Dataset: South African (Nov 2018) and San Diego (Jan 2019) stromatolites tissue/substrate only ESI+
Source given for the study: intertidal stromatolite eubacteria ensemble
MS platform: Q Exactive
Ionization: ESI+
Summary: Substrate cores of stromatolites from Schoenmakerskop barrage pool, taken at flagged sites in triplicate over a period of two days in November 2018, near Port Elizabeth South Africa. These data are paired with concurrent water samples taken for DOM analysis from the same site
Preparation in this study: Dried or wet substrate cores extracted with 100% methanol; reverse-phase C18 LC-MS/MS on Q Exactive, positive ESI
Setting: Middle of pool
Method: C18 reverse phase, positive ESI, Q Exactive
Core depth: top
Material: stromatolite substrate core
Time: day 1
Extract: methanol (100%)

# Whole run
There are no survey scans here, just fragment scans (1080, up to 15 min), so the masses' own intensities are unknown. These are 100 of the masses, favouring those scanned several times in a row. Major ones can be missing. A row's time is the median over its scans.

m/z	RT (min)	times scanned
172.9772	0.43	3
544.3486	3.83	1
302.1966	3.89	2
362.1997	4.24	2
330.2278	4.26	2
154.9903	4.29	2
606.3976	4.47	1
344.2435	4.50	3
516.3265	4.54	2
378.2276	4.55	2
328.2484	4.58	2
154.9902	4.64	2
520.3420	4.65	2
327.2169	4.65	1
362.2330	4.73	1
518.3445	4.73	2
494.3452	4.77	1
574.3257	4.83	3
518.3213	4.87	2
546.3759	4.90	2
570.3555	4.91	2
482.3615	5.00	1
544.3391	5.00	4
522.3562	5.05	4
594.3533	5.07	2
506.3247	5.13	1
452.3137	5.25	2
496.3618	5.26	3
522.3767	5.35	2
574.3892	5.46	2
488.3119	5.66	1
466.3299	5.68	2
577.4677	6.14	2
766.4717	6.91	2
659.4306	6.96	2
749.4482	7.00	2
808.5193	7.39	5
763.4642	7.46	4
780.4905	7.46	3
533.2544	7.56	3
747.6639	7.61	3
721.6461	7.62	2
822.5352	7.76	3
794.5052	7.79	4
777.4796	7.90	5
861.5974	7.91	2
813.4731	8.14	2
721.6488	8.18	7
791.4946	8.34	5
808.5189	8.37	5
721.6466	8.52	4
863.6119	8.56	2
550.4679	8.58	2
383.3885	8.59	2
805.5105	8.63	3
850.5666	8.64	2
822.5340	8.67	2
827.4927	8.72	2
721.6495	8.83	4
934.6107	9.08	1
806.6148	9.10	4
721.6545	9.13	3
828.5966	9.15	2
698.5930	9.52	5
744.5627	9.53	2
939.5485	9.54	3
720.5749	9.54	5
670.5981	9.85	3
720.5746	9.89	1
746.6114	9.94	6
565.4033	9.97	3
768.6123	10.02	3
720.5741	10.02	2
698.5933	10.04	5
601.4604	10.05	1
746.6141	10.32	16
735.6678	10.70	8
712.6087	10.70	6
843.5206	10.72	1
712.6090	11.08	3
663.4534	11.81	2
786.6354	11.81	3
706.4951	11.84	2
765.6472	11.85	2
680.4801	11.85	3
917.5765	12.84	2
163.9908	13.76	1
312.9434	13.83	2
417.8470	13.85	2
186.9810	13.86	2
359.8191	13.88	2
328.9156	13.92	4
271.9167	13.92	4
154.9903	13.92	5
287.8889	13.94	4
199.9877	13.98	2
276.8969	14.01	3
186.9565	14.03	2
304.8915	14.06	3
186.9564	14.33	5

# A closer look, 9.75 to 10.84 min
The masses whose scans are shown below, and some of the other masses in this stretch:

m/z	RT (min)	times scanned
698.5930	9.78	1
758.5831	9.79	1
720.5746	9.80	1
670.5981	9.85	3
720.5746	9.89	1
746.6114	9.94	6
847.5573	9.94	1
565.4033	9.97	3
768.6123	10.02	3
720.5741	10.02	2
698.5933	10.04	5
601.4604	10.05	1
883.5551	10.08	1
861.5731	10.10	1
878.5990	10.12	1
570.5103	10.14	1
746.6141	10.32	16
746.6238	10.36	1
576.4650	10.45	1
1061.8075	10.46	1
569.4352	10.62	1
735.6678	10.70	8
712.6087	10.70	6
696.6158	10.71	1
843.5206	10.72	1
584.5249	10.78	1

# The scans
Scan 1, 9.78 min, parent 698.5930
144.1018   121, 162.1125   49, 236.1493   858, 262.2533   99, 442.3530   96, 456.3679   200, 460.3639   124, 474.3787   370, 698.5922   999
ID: Fragments are those of a DGTS or DGTA betaine lipid. Mass fits DGTS 31:0, C41H79NO7, as [M+H]+. Only the total of carbons and double bonds is known.

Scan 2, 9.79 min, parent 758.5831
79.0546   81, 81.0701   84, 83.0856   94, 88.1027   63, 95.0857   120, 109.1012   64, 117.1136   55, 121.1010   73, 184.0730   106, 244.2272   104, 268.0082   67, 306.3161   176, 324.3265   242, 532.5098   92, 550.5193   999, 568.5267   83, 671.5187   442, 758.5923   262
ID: Fragments with one fitting formula: 121.1010 C9H13+, 95.0857 C7H11+, 83.0856 C6H11+, 81.0701 C6H9+, 79.0546 C6H7+.

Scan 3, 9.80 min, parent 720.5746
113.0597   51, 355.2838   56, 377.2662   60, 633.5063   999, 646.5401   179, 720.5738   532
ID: Comes out with scan 1, and the two masses fit one molecule, C41H79NO7, as [M+H]+ there and [M+Na]+ here. So this ion is probably C41H79NNaO7+.

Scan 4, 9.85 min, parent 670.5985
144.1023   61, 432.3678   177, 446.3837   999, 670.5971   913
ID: Fragments: 446.3837 C25H52NO5+, 432.3678 C24H50NO5+, 144.1023 C7H14NO2+. Best ion formula, uncertain: C40H80NO6+. (p = 0.89)

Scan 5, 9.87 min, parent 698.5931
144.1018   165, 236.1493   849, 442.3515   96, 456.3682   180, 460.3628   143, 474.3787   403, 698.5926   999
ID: Assigned product ions: 474.3787 C26H52NO6+, 456.3682 C26H50NO5+, 236.1493 C10H22NO5+, 144.1018 C7H14NO2+. Fragments are those of a DGTS or DGTA betaine lipid. Mass fits DGTS 31:0, C41H79NO7, as [M+H]+. Sum composition; the individual chains are not resolved.

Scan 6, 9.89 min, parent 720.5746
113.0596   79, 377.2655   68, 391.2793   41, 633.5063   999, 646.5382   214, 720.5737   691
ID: Best ion formula, uncertain: C41H79NNaO7+.

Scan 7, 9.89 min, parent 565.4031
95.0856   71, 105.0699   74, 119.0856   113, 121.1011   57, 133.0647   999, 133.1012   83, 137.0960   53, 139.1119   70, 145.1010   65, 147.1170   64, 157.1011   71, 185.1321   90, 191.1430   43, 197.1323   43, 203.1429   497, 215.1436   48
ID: Fragment formulas: 203.1429 C14H19O+, 185.1321 C14H17+, 133.1012 C10H13+, 133.0647 C9H9O+, 119.0856 C9H11+, 105.0699 C8H9+. Putatively Canthaxanthin (Euglenanone) (C40H52O2, [M+H]+): CC(C=CC=C(C)C=CC1=C(C)C(=O)CCC1(C)C)=CC=CC=C(C)C=CC=C(C)C=CC1=C(C)C(=O)CCC1(C)C. Compound class: Lipids and lipid-like molecules / Prenol lipids.

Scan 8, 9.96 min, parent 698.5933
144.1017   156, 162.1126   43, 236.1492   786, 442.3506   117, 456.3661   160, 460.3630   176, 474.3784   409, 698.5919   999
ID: Fragment formulas: 474.3784 C26H52NO6+, 460.3630 C25H50NO6+, 456.3661 C26H50NO5+, 236.1492 C10H22NO5+. DGTS or DGTA betaine lipid; DGTS 31:0; C41H79NO7; [M+H]+.

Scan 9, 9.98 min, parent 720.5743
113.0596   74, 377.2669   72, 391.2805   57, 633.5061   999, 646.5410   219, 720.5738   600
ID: Appears at about the same time as scan 5, and the two masses fit one molecule, C41H79NO7, as [M+H]+ there and [M+Na]+ here. That would make the ion C41H79NNaO7+.

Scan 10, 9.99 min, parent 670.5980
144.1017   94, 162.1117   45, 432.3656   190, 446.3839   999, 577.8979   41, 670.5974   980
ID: Ranked ion formulas (unconfirmed): C40H80NO6+, score 0.87. Assuming C40H80NO6+: peaks explained: 446.3839 C25H52NO5+, 162.1117 C7H16NO3+.

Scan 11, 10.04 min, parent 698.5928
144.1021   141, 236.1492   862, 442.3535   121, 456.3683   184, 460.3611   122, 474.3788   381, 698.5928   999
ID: [M+H]+ of DGTS 31:0, C41H79NO7 (rule-based lipid annotation). Sum composition; the individual chains are not resolved.

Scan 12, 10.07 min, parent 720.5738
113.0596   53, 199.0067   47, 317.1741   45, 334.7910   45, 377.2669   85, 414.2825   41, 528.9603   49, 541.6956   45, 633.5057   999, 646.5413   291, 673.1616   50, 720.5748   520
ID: Appears at about the same time as scan 5, and together they fit one molecule, C41H79NO7, as [M+H]+ there and [M+Na]+ here. The ion is then C41H79NNaO7+.

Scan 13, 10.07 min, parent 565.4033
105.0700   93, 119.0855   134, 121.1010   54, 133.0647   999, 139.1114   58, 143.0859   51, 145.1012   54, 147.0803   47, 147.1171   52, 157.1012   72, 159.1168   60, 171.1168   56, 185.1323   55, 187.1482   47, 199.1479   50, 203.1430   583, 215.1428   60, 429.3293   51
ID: Assigned product ions: 203.1430 C14H19O+, 133.0647 C9H9O+. Level 3: C40H52O2 | [M+H]+ | Canthaxanthin (Euglenanone) or isomer | CC(C=CC=C(C)C=CC1=C(C)C(=O)CCC1(C)C)=CC=CC=C(C)C=CC=C(C)C=CC1=C(C)C(=O)CCC1(C)C. Belongs to Prenol lipids.

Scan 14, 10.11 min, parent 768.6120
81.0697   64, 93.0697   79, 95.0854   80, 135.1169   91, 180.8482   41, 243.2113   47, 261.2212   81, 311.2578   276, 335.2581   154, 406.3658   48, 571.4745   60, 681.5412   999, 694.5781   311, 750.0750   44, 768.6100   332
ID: Fragments with one fitting formula: 135.1169 C10H15+, 95.0854 C7H11+, 93.0697 C7H9+, 81.0697 C6H9+.

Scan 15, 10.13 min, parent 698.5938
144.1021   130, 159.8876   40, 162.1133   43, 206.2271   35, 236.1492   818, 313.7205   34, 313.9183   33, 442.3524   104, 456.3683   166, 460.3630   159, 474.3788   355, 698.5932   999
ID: Fragments: 474.3788 C26H52NO6+, 460.3630 C25H50NO6+, 456.3683 C26H50NO5+, 442.3524 C25H48NO5+, 236.1492 C10H22NO5+, 144.1021 C7H14NO2+. Lipid: DGTS 31:0 (C41H79NO7, [M+H]+). Only the total of carbons and double bonds is known.

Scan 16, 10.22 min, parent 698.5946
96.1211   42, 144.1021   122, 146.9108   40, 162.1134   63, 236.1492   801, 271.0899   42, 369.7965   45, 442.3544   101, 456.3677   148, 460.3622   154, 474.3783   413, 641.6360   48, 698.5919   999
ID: Level 3: DGTS 31:0 | C41H79NO7 | [M+H]+. Sum composition; the individual chains are not resolved.

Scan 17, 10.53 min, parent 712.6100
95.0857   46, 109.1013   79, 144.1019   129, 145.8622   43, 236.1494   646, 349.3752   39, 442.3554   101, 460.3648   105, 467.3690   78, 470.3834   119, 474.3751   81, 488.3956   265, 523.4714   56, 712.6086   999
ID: Fragment formulas: 488.3956 C27H54NO6+, 470.3834 C27H52NO5+, 236.1494 C10H22NO5+, 144.1019 C7H14NO2+. DGTS or DGTA betaine lipid; DGTS 32:0; C42H81NO7; [M+H]+.

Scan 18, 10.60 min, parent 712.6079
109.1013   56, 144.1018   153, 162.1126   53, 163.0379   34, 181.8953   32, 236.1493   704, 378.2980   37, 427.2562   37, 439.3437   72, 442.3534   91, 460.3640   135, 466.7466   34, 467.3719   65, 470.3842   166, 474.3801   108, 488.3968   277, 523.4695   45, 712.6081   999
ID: Assigned ions: 488.3968 C27H54NO6+, 470.3842 C27H52NO5+, 236.1493 C10H22NO5+. Lipid: DGTS 32:0 (C42H81NO7, [M+H]+). Sum composition; the individual chains are not resolved.

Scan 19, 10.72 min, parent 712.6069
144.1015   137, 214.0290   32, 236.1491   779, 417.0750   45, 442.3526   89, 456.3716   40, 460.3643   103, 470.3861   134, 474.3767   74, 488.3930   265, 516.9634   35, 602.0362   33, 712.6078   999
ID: Fragments: 488.3930 C27H54NO6+, 236.1491 C10H22NO5+. [M+H]+ of DGTS 32:0, C42H81NO7 (rule-based lipid annotation). Sum composition; the individual chains are not resolved.

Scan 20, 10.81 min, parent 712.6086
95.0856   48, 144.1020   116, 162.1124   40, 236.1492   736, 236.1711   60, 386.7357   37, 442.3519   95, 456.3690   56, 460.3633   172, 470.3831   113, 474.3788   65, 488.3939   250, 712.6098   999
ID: Assigned product ions: 488.3939 C27H54NO6+, 236.1492 C10H22NO5+. Lipid: DGTS 32:0 (C42H81NO7, [M+H]+).

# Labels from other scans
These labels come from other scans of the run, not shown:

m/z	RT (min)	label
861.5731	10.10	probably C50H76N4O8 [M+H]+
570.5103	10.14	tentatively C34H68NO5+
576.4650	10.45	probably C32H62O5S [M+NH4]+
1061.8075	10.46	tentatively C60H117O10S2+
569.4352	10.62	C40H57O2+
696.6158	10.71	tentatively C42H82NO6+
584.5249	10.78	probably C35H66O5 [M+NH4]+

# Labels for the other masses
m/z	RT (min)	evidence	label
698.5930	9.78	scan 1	DGTS 31:0, C41H79NO7 [M+H]+
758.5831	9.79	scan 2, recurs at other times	unknown (perhaps background, or a peak's tail)
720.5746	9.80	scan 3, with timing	probably [M+Na]+ of the molecule that gives 698.5930 (DGTS 31:0)
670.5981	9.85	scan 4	tentatively C40H80NO6+
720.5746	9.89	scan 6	tentatively C41H79NNaO7+
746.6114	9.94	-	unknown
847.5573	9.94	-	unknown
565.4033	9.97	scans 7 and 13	putatively Canthaxanthin (Euglenanone), C40H52O2 [M+H]+
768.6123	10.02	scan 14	unknown
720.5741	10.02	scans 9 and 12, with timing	probably [M+Na]+ of the molecule that gives 698.5933 (DGTS 31:0)
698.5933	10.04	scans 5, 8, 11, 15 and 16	DGTS 31:0, C41H79NO7 [M+H]+
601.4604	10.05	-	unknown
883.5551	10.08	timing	probably [M+Na]+ of the molecule that gives 861.5731 (C50H76N4O8)
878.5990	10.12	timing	probably [M+NH4]+ of the molecule that gives 861.5731 (C50H76N4O8)
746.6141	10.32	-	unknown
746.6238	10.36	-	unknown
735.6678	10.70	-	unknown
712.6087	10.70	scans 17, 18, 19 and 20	DGTS 32:0, C42H81NO7 [M+H]+
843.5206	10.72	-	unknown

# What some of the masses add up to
- At 9.78 min, 2 masses probably come from one molecule, DGTS 31:0 (C41H79NO7): 698.5930 [M+H]+ and 720.5746 [M+Na]+.
- At 10.04 min, 2 masses probably come from one molecule, DGTS 31:0 (C41H79NO7): 698.5933 [M+H]+ and 720.5741 [M+Na]+.
- At 10.10 min, 3 masses probably come from one molecule, C50H76N4O8: 861.5731 [M+H]+, 883.5551 [M+Na]+ and 878.5990 [M+NH4]+.